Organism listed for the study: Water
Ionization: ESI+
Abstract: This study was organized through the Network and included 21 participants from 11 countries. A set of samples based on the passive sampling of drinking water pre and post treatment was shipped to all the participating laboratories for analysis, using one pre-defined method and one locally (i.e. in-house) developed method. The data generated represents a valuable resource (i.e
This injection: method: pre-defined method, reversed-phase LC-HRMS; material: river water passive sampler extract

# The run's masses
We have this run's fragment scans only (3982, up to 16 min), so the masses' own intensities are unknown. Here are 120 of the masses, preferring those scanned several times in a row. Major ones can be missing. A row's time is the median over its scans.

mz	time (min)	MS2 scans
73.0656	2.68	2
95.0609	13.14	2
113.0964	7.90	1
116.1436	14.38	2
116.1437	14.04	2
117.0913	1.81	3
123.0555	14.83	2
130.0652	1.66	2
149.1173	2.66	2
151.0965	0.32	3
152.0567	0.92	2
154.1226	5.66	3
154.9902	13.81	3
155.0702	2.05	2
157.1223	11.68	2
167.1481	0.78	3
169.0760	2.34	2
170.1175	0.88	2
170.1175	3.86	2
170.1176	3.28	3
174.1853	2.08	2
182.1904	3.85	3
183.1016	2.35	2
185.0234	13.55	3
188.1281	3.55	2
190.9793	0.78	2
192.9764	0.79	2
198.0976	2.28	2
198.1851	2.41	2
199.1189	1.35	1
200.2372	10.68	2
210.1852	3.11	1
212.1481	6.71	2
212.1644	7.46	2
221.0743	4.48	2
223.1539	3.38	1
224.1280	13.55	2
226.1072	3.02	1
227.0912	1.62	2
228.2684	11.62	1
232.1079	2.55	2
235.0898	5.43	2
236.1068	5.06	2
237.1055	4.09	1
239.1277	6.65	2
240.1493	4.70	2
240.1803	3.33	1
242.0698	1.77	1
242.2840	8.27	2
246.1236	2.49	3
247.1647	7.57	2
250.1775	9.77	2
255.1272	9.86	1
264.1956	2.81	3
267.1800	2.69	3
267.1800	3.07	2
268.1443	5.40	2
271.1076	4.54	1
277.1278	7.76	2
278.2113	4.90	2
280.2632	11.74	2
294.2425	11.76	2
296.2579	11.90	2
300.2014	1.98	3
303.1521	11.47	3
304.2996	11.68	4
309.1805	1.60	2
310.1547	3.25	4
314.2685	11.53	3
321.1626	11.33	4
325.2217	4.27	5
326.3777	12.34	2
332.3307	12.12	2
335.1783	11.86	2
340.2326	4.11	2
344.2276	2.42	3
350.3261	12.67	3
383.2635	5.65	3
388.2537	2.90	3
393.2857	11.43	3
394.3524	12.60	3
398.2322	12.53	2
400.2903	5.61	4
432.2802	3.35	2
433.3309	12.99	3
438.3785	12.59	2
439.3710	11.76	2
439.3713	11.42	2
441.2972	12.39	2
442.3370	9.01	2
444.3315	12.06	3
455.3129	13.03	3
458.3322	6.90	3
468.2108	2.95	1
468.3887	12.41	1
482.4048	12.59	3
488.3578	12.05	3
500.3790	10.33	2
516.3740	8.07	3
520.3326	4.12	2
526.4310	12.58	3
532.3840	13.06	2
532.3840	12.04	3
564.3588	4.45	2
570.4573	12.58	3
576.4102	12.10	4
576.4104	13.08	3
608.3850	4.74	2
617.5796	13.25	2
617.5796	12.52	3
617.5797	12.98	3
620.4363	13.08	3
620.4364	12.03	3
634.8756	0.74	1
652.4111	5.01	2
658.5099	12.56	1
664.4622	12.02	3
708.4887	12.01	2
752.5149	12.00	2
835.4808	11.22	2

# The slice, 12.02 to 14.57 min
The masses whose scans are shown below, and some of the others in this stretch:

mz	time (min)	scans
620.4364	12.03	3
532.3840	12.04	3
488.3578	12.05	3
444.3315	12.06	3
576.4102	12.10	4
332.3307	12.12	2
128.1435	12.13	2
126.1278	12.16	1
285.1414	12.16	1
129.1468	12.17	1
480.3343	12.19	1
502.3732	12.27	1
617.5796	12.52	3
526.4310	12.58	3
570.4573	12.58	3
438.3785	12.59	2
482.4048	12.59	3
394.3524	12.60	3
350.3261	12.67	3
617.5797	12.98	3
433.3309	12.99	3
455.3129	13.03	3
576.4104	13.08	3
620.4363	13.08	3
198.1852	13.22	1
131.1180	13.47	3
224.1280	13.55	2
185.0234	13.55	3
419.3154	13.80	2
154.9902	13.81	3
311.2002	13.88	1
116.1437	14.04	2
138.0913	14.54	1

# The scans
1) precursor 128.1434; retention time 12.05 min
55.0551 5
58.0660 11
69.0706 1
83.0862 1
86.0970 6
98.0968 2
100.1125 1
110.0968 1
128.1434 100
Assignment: C8H18N+; most likely C8H17N as [M+H]+. No structure assigned.
Peak formulas, by exact mass: 55.0551 C4H7+ loss of C4H11N; 58.0660 C3H8N+ loss of C5H10; 69.0706 C5H9+ loss of C3H9N; 83.0862 C6H11+ loss of C2H7N; 86.0970 C5H12N+ loss of C3H6; 98.0968 C6H12N+ loss of C2H6; 100.1125 C6H14N+ loss of C2H4; 128.1434 precursor
Structure candidates for C8H17N [M+H]+, most likely first: 21% N-ethylhex-2-en-1-amine, CCCC=CCNCC; 5% N-Ethyl-hexahydro-1H-azepine, CCN1CCCCCC1; 3% N-Ethylcyclohexylamine, CCNC1CCCCC1; 71% something else

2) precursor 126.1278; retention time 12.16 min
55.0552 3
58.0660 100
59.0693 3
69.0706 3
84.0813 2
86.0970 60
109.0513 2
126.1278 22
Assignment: Tentative composition C8H16N+.
Peak formulas, by exact mass: 58.0660 C3H8N+ loss of C5H8; 86.0970 C5H12N+ loss of C3H4; 126.1278 precursor

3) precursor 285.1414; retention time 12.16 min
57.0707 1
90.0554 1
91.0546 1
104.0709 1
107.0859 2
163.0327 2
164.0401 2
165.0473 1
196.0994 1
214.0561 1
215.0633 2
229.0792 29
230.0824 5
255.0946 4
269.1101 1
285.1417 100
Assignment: C17H21N2S+; most likely C17H20N2S as [M+H]+. No structure assigned.
Peak formulas, by exact mass: 91.0546 C7H7+; 107.0859 C8H11+; 163.0327 C8H7N2S+; 215.0633 C12H11N2S+ loss of C5H10; 229.0792 C13H13N2S+ loss of C4H8; 285.1417 precursor

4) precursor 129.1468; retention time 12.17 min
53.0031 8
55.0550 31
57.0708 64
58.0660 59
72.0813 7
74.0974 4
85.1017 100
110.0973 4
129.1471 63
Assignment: Tentative composition C8H18N+. The selected precursor is its M+1 isotope peak.

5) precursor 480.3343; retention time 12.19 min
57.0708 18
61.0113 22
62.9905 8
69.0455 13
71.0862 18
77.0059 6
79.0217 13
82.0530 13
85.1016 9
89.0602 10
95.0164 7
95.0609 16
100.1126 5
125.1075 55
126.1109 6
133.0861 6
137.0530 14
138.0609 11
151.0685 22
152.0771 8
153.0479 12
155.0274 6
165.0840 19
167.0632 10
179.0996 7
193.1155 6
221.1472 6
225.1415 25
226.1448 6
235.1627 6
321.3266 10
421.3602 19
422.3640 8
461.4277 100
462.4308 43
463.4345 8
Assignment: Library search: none. No formula scored well. By mass alone: 133.0861 C6H13O3+, 125.1075 C7H13N2+, 100.1126 C6H14N+, 95.0609 C5H7N2+, 89.0602 C4H9O2+, 85.1016 C6H13+.

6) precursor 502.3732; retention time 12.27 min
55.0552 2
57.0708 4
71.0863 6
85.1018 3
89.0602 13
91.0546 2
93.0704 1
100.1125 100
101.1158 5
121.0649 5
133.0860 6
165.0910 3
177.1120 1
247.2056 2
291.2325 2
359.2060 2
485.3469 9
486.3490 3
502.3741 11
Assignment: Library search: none. Formula candidates: C27H52NO7+, score 0.85. Under C27H52NO7+: assigned ions: 121.0649 C8H9O+, 71.0863 C5H11+.

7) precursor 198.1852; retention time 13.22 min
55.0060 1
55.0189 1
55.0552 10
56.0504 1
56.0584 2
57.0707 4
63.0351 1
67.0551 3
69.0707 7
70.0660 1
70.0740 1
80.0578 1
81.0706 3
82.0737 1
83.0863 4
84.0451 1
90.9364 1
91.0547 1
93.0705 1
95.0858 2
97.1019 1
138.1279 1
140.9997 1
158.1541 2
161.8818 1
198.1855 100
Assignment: C12H24NO+; most likely C12H23NO as [M+H]+. No structure assigned.
Peak formulas, by exact mass: 55.0189 C3H3O+; 55.0552 C4H7+; 56.0504 C3H6N+; 57.0707 C4H9+; 67.0551 C5H7+; 69.0707 C5H9+; 70.0660 C4H8N+; 81.0706 C6H9+; 83.0863 C6H11+; 84.0451 C4H6NO+; 91.0547 C7H7+; 93.0705 C7H9+; 95.0858 C7H11+; 97.1019 C7H13+; 138.1279 C9H16N+ loss of C3H8O; 158.1541 C9H20NO+ loss of C3H4; 198.1855 precursor

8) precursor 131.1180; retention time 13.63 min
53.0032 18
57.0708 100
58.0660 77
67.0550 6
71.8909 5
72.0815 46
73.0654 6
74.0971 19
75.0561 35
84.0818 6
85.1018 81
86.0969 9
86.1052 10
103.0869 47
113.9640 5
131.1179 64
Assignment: C6H15N2O+; most likely C6H14N2O as [M+H]+. No structure assigned.
Peak formulas, by exact mass: 53.0032 C3HO+; 57.0708 C4H9+ loss of C2H6N2O; 58.0660 C3H8N+ loss of C3H7NO; 67.0550 C5H7+; 72.0815 C4H10N+ loss of C2H5NO; 73.0654 C4H9O+ loss of C2H6N2; 74.0971 C4H12N+ loss of C2H3NO; 75.0561 C2H7N2O+ loss of C4H8; 84.0818 C5H10N+ loss of CH5NO; 86.0969 C5H12N+ loss of CH3NO; 103.0869 C4H11N2O+ loss of C2H4; 131.1179 precursor
Structure candidates for C6H14N2O [M+H]+, most likely first: 31% N-butyl-N-ethylnitrous amide, CCCCN(CC)N=O; 69% something else

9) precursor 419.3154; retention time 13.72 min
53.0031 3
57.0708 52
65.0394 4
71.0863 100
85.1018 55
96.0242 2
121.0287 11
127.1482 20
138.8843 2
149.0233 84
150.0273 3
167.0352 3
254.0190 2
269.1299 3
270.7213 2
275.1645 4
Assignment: Putatively Diisononyl phthalate (C26H42O4, [M+H]+): CC(C)CCCCCCOC(=O)c1ccccc1C(=O)OCCCCCCC(C)C No standard was run, so an isomer is possible.
Peak formulas, by exact mass: 57.0708 C4H9+; 71.0863 C5H11+; 85.1018 C6H13+; 121.0287 C7H5O2+; 149.0233 C8H5O3+

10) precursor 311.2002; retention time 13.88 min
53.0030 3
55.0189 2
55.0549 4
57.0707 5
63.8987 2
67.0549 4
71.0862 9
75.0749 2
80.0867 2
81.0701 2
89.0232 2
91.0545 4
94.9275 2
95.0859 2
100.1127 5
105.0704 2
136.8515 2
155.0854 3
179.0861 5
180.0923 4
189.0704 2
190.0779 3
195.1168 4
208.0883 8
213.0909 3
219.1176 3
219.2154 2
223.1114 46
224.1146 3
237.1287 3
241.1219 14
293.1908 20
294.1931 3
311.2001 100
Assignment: [M+H]+ of C21H26O2: Cannabinol, CCCCCc1cc(O)c2c(c1)OC(C)(C)c1ccc(C)cc1-2, or an isomer much like it. Class: Benzopyrans.
Peak formulas, by exact mass: 53.0030 C3HO+; 55.0189 C3H3O+; 55.0549 C4H7+; 57.0707 C4H9+; 67.0549 C5H7+; 71.0862 C5H11+; 81.0701 C6H9+; 91.0545 C7H7+; 95.0859 C7H11+; 105.0704 C8H9+; 155.0854 C12H11+; 179.0861 C14H11+; 195.1168 C15H15+; 208.0883 C15H12O+•; 213.0909 C14H13O2+ loss of C7H14; 223.1114 C16H15O+ loss of C5H12O; 237.1287 C17H17O+ loss of C4H10O; 241.1219 C16H17O2+ loss of C5H10; 293.1908 C21H25O+ loss of H2O; 311.2001 precursor
Structure candidates for C21H26O2 [M+H]+, most likely first: 39% Cannabinol, CCCCCc1cc(O)c2c(c1)OC(C)(C)c1ccc(C)cc1-2; 4% 6,6,10-trimethyl-3-pentylbenzo[c]chromen-1-ol, CCCCCc1cc(O)c2c(c1)OC(C)(C)c1cccc(C)c1-2; 57% something else

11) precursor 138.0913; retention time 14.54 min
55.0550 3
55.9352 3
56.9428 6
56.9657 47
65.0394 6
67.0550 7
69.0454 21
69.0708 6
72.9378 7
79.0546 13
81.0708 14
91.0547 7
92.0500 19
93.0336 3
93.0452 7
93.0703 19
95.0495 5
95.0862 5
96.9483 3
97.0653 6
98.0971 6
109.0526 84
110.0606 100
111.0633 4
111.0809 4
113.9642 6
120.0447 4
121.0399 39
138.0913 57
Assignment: C8H12NO+; most likely C8H11NO as [M+H]+. No structure assigned.
Peak formulas, by exact mass: 65.0394 C5H5+ loss of C3H7NO; 67.0550 C5H7+ loss of C3H5NO; 69.0708 C5H9+ loss of C3H3NO; 79.0546 C6H7+ loss of C2H5NO; 81.0708 C6H9+ loss of C2H3NO; 91.0547 C7H7+ loss of CH5NO; 92.0500 C6H6N+ loss of C2H6O; 93.0703 C7H9+ loss of CH3NO; 95.0495 C6H7O+ loss of C2H5N; 95.0862 C7H11+ loss of HNCO; 97.0653 C6H9O+ loss of C2H3N; 109.0526 C6H7NO+•; 110.0606 C6H8NO+ loss of C2H4; 111.0809 C7H11O+ loss of HCN; 138.0913 precursor
Structure candidates for C8H11NO [M+H]+, most likely first: 10% 4-(ethylamino)phenol, CCNc1ccc(O)cc1; 90% something else

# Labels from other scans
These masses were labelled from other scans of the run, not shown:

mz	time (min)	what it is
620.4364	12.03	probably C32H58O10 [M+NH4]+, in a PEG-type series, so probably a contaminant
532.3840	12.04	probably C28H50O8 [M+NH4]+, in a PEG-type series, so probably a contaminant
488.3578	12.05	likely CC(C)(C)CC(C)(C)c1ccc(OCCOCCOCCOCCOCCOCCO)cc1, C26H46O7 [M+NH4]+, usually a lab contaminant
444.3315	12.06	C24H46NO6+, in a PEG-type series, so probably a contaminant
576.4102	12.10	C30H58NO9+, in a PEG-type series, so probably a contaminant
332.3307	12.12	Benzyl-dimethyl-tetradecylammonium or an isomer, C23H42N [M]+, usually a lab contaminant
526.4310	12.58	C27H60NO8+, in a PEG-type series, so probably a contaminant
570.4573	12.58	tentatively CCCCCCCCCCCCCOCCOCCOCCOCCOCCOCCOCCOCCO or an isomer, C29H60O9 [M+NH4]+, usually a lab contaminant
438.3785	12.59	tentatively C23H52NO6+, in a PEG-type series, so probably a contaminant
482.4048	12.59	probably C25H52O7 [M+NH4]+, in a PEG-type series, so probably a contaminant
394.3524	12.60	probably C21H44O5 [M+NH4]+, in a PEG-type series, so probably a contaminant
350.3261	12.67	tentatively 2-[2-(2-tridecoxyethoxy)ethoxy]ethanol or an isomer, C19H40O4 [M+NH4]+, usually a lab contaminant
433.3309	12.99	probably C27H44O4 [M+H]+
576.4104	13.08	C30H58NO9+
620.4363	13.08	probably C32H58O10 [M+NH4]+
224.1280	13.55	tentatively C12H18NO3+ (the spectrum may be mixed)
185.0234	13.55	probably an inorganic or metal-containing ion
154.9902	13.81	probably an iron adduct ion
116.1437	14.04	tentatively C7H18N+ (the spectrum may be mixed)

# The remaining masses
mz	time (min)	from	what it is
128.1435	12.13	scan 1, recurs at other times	probably C8H17N [M+H]+ (perhaps background, or a peak's tail)
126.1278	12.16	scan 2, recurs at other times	tentatively C8H16N+ (perhaps background, or a peak's tail)
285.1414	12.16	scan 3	probably C17H20N2S [M+H]+
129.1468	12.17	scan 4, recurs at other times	perhaps an isotope peak of C8H18N+ (perhaps background, or a peak's tail)
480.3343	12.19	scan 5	unlabelled
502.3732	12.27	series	likely an ethoxylated polymer, in a series with steps of C2H4O
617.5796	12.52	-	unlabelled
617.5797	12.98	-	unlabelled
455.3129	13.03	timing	probably [M+Na]+ of the molecule that gives 433.3309 (C27H44O4)
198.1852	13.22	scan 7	probably C12H23NO [M+H]+
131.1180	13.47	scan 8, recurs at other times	probably C6H14N2O [M+H]+ (perhaps background, or a peak's tail)
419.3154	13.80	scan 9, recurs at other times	putatively Diisononyl phthalate or an isomer, C26H42O4 [M+H]+, usually a lab contaminant (perhaps background, or a peak's tail)
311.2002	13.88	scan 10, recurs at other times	Cannabinol or an isomer, C21H26O2 [M+H]+ (perhaps background, or a peak's tail)
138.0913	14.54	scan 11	probably C8H11NO [M+H]+

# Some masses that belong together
- At 12.99 min, 2 masses probably come from one molecule, C27H44O4: 433.3309 [M+H]+ and 455.3129 [M+Na]+.